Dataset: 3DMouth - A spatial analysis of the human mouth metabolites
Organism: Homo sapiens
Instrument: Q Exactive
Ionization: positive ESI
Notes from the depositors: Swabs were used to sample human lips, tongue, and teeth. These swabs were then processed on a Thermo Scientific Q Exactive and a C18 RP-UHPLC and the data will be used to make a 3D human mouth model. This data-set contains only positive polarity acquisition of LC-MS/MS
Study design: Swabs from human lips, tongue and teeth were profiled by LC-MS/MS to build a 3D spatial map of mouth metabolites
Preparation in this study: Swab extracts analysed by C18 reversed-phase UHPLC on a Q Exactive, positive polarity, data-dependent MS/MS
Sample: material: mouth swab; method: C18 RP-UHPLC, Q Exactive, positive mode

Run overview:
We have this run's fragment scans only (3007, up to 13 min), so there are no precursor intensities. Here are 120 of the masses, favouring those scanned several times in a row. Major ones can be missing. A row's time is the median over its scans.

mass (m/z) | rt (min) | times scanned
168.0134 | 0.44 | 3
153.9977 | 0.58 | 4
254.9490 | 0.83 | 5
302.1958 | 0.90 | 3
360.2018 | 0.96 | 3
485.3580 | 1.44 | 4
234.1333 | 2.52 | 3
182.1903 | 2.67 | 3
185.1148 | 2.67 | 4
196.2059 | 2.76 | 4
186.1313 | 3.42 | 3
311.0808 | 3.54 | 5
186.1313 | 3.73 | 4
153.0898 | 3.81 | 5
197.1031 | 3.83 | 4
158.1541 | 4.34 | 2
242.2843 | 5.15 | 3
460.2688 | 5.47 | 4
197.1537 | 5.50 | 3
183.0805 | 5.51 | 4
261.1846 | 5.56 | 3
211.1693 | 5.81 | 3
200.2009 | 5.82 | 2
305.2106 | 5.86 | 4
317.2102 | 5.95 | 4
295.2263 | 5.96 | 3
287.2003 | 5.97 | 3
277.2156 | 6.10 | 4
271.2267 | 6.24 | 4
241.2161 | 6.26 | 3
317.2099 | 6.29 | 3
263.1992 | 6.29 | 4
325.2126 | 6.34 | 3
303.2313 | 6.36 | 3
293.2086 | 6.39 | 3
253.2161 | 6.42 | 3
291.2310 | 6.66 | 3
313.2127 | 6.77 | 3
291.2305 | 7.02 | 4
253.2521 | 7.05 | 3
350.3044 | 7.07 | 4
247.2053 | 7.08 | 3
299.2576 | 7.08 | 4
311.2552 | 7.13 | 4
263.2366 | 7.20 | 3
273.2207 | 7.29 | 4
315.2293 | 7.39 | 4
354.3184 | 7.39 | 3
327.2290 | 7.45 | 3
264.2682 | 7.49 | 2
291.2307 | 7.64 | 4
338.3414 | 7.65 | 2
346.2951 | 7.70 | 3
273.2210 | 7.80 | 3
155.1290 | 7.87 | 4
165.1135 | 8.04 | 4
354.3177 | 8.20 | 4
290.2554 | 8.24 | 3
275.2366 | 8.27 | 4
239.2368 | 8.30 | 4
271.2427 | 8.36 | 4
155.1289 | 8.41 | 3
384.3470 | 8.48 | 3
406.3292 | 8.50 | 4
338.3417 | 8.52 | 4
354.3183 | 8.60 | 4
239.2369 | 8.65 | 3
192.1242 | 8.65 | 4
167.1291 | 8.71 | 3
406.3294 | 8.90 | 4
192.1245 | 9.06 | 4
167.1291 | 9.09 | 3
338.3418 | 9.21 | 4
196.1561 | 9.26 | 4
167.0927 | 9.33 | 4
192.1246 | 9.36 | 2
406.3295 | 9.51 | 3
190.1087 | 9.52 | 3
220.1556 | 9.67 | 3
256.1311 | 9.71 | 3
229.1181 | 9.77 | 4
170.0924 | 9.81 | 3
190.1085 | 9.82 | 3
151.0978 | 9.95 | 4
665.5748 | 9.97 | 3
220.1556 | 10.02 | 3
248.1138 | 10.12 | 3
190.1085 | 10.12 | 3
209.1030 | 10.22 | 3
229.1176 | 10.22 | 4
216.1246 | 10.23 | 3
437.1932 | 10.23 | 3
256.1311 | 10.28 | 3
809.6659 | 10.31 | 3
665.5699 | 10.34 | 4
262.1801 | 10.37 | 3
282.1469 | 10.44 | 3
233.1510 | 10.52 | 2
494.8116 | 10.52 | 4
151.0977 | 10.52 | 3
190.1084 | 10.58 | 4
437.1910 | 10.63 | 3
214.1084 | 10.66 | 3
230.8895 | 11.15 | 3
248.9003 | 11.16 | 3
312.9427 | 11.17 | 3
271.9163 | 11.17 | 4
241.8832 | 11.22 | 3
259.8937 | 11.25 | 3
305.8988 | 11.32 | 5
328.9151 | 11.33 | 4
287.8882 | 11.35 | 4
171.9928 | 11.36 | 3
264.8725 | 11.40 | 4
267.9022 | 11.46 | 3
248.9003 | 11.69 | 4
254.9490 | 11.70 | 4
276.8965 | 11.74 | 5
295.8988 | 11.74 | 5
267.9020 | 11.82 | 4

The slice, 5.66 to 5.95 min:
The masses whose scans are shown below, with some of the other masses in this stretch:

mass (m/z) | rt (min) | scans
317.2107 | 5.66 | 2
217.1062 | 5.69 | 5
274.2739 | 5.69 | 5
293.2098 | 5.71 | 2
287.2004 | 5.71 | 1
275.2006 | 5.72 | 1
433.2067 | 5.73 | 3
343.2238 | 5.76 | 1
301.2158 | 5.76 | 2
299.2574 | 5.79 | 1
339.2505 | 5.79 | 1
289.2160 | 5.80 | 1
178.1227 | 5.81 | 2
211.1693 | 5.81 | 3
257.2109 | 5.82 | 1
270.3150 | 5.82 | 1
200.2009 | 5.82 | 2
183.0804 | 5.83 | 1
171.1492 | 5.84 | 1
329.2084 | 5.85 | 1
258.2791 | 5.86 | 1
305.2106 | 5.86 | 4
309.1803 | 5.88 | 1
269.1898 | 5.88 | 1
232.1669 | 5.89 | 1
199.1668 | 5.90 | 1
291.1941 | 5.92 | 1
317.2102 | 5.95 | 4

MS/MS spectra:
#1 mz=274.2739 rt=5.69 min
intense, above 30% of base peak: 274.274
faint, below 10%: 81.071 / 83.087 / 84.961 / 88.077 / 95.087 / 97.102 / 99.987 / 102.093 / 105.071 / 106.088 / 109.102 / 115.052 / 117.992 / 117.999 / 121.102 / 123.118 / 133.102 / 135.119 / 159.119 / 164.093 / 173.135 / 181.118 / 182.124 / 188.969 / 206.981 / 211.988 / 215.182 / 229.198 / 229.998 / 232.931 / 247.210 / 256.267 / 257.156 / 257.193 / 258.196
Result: Composition C16H36NO2+; not identified further.

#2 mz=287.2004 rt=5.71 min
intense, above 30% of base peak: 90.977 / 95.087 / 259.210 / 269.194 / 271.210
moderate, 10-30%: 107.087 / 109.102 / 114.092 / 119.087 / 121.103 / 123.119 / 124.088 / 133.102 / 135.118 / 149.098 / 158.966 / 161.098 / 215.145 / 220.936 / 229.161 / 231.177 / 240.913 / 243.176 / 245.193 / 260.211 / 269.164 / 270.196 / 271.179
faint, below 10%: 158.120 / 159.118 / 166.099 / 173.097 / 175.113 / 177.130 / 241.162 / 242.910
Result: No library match. No formula scored well. By mass alone: 133.102 C10H13+, 109.102 C8H13+.

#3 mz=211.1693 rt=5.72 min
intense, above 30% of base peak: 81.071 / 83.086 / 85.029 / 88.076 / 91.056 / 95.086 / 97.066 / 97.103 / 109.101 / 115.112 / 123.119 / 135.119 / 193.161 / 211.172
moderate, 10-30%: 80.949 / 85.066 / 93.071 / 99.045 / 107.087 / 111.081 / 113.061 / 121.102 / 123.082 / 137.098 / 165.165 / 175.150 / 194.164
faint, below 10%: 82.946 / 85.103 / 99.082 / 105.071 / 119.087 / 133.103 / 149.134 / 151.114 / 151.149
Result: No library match. No formula scored well. Precursor loses 2 H2O to 175.150, CH2O2 to 165.165. By mass alone: 165.165 C12H21+, 151.149 C11H19+, 149.134 C11H17+, 123.082 C8H11O+, 121.102 C9H13+, 111.081 C7H11O+, 109.101 C8H13+, 107.087 C8H11+, 99.082 C6H11O+, 95.086 C7H11+, 93.071 C7H9+, 85.066 C5H9O+, 85.029 C4H5O2+, 83.086 C6H11+, 81.071 C6H9+.

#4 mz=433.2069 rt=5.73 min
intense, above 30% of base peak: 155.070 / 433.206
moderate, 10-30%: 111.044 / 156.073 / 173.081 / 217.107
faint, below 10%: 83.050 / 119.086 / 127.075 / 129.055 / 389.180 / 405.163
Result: Tentatively 1,4,7,14,17,20-hexaoxacyclohexacosane-8,13,21,26-tetrone, O=C1CCCCC(=O)OCCOCCOC(=O)CCCCC(=O)OCCOCCO1 (C20H32O10, [M+H]+). (p = 0.67).
Peak assignments:
  433.206: precursor
  389.180: C18H29O9+ (C2H4O lost)
  217.107: C10H17O5+
  173.081: C8H13O4+
  155.070: C8H11O3+
  129.055: C6H9O3+
  127.075: C7H11O2+
  119.086: C9H11+
  111.044: C6H7O2+
  83.050: C5H7O+
Possible structures for C20H32O10 [M+H]+ (probability):
  1,4,7,14,17,20-hexaoxacyclohexacosane-8,13,21,26-tetrone, O=C1CCCCC(=O)OCCOCCOC(=O)CCCCC(=O)OCCOCCO1, p=0.67
  something else, p=0.33

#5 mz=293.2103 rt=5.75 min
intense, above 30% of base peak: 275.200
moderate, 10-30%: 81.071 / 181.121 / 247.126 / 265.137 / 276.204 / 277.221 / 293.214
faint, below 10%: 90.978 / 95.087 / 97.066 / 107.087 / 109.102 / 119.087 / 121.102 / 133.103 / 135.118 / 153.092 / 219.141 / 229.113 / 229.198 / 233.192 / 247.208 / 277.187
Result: Ion formula probably C18H29O3+.

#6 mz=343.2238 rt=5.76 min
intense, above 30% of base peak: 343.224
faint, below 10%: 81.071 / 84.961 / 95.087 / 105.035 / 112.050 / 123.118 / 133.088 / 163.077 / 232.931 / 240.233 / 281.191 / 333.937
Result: Likely Grindelic acid, CC1=CCC2C(C)(C)CCCC2(C)C12CCC(C)(CC(=O)O)O2 (C20H32O3, [M+Na]+). This scan alone may not settle the call. (p = 0.78).
Peak assignments:
  343.224: precursor
  163.077: C10H11O2+ (C10H21NaO lost)
  123.118: C9H15+
  105.035: C7H5O+
  95.087: C7H11+
  81.071: C6H9+
Possible structures for C20H32O3 [M+Na]+ (probability):
  Grindelic acid, CC1=CCC2C(C)(C)CCCC2(C)C12CCC(C)(CC(=O)O)O2, p=0.78
  something else, p=0.22

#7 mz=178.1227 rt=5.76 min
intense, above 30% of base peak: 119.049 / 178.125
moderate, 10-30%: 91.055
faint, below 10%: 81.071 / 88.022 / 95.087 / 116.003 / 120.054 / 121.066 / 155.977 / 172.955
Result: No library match. Ranked ion formulas (unconfirmed): C11H16NO+ 0.52. The first would be C11H15NO as [M+H]+. Assuming C11H16NO+: assigned product ions: 121.066 C8H9O+, 119.049 C8H7O+, 91.055 C7H7+. Precursor loses C3H9N to 119.049.

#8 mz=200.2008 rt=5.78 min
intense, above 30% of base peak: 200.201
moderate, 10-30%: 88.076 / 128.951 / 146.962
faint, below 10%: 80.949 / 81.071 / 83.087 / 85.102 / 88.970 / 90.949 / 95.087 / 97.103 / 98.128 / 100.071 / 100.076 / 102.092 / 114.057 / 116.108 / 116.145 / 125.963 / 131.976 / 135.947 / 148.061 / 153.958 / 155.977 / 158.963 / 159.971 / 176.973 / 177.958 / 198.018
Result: Likely formula C12H25NO ([M+H]+, ion C12H26NO+).

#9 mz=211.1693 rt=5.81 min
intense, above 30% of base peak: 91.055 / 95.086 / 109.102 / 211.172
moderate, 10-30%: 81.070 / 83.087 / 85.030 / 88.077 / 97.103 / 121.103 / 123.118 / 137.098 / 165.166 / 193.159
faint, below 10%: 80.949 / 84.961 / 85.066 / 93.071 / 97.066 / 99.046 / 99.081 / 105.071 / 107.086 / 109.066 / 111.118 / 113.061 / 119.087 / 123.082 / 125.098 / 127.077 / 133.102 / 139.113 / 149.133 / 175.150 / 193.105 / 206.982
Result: Likely formula C13H22O2 ([M+H]+, ion C13H23O2+). (p = 0.79).
Peak assignments:
  211.172: precursor
  193.159: C13H21O+ (H2O lost)
  149.133: C11H17+ (C2H6O2 lost)
  137.098: C9H13O+ (C4H10O lost)
  133.102: C10H13+
  127.077: C7H11O2+ (C6H12 lost)
  123.082: C8H11O+ (C5H12O lost)
  113.061: C6H9O2+ (C7H14 lost)
  109.102: C8H13+ (C5H10O2 lost)
  107.086: C8H11+ (C5H12O2 lost)
  105.071: C8H9+
  95.086: C7H11+ (C6H12O2 lost)
  93.071: C7H9+ (C6H14O2 lost)
  91.055: C7H7+
  81.070: C6H9+ (C7H14O2 lost)

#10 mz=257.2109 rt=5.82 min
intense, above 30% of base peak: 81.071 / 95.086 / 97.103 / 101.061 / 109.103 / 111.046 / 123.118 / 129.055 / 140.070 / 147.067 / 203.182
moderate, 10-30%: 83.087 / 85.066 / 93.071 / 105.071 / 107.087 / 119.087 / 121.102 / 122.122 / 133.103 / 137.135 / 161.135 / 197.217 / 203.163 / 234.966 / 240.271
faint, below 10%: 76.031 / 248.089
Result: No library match. No formula scored well. By mass alone: 123.118 C9H15+, 95.086 C7H11+, 83.087 C6H11+.

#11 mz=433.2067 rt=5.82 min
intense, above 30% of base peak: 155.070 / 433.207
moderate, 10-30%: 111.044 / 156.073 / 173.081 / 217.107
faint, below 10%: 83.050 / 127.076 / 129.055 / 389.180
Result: Tentatively 1,4,7,14,17,20-hexaoxacyclohexacosane-8,13,21,26-tetrone, O=C1CCCCC(=O)OCCOCCOC(=O)CCCCC(=O)OCCOCCO1 (C20H32O10, [M+H]+). (p = 0.67). Likely class: Carboxylic acids and derivatives.
Peak assignments:
  433.207: precursor
  217.107: C10H17O5+
  173.081: C8H13O4+
  155.070: C8H11O3+
  129.055: C6H9O3+
  127.076: C7H11O2+
  111.044: C6H7O2+
  83.050: C5H7O+
Possible structures for C20H32O10 [M+H]+ (probability):
  1,4,7,14,17,20-hexaoxacyclohexacosane-8,13,21,26-tetrone, O=C1CCCCC(=O)OCCOCCOC(=O)CCCCC(=O)OCCOCCO1, p=0.67
  something else, p=0.33

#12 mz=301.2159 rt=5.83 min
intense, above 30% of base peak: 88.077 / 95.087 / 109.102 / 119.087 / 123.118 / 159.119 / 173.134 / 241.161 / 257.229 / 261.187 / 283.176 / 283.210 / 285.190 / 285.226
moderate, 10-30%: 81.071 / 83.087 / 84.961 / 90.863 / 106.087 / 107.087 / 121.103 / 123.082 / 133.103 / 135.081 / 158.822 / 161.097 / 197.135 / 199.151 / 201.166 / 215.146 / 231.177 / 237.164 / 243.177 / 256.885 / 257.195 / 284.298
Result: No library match. No formula scored well. By mass alone: 173.134 C13H17+, 135.081 C9H11O+, 109.102 C8H13+, 95.087 C7H11+, 81.071 C6H9+.

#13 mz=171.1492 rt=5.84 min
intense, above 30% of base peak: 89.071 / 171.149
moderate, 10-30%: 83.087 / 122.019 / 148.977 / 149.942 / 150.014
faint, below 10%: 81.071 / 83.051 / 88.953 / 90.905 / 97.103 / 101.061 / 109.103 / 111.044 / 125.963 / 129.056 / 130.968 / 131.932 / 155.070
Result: Likely formula C9H18N2O ([M+H]+, ion C9H19N2O+).

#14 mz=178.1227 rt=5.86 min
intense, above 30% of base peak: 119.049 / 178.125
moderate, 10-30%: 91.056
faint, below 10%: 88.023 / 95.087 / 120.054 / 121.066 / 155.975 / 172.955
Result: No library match. Ranked ion formulas (unconfirmed): C11H16NO+ 0.15. Precursor loses C3H9N to 119.049.

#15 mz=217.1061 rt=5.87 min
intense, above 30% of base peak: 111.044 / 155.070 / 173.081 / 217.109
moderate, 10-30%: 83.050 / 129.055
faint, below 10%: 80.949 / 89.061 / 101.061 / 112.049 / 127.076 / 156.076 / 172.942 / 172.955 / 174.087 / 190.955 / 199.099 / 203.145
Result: Tentatively Lactone G (AA-DEG), O=C1CCCCC(=O)OCCOCCO1 (C10H16O5, [M+H]+). (p = 0.62).
Peak assignments:
  217.109: precursor
  173.081: C8H13O4+ (C2H4O lost)
  155.070: C8H11O3+ (C2H6O2 lost)
  129.055: C6H9O3+ (C4H8O2 lost)
  111.044: C6H7O2+ (C4H10O3 lost)
  101.061: C5H9O2+ (C5H8O3 lost)
  89.061: C4H9O2+ (C6H8O3 lost)
  83.050: C5H7O+ (C5H10O4 lost)
Possible structures for C10H16O5 [M+H]+ (probability):
  Lactone G (AA-DEG), O=C1CCCCC(=O)OCCOCCO1, p=0.62
  something else, p=0.38

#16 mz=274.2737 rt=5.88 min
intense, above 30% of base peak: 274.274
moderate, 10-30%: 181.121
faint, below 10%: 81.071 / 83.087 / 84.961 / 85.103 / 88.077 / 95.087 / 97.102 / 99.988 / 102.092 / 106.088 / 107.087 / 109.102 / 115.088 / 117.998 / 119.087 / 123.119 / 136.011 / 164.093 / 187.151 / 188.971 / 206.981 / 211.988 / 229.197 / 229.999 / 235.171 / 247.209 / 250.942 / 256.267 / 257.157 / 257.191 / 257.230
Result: Composition C16H36NO2+; not identified further.

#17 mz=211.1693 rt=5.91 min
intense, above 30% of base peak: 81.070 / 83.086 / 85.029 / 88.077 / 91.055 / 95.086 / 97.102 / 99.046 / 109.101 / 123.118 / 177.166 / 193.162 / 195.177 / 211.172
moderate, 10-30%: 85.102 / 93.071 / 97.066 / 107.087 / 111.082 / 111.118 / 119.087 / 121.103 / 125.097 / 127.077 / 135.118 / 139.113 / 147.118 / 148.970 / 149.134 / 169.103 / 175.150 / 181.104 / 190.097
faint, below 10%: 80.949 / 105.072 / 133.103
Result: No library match. No formula scored well. By mass alone: 125.097 C8H13O+, 111.118 C8H15+, 109.101 C8H13+, 107.087 C8H11+, 97.102 C7H13+, 95.086 C7H11+, 85.102 C6H13+, 85.029 C4H5O2+, 83.086 C6H11+, 81.070 C6H9+.

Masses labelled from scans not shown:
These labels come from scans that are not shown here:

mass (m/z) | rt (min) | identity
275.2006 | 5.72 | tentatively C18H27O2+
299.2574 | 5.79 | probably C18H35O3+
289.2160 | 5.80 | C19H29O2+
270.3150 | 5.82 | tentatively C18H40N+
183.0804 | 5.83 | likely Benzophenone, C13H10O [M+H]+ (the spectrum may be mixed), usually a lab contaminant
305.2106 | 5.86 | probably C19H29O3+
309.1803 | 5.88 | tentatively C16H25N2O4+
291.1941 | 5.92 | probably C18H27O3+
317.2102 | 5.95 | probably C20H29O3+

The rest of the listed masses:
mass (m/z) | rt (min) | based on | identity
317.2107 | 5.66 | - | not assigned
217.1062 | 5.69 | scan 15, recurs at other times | tentatively Lactone G (AA-DEG), C10H16O5 [M+H]+, usually a lab contaminant (perhaps background, or a peak's tail)
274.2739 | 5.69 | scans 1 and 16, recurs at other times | probably C16H36NO2+ (perhaps background, or a peak's tail)
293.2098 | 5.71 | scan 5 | tentatively C18H29O3+
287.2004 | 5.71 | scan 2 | not assigned
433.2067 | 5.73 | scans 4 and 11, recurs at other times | tentatively 1,4,7,14,17,20-hexaoxacyclohexacosane-8,13,21,26-tetrone, C20H32O10 [M+H]+, usually a lab contaminant (perhaps background, or a peak's tail)
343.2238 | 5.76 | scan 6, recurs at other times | likely Grindelic acid, C20H32O3 [M+Na]+ (perhaps background, or a peak's tail)
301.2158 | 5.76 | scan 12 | not assigned
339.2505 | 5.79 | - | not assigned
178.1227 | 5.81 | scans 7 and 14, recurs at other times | not assigned (perhaps background, or a peak's tail)
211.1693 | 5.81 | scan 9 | probably C13H22O2 [M+H]+
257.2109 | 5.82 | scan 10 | not assigned
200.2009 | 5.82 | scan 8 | probably C12H25NO [M+H]+
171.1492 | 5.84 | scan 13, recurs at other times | probably C9H18N2O [M+H]+ (perhaps background, or a peak's tail)
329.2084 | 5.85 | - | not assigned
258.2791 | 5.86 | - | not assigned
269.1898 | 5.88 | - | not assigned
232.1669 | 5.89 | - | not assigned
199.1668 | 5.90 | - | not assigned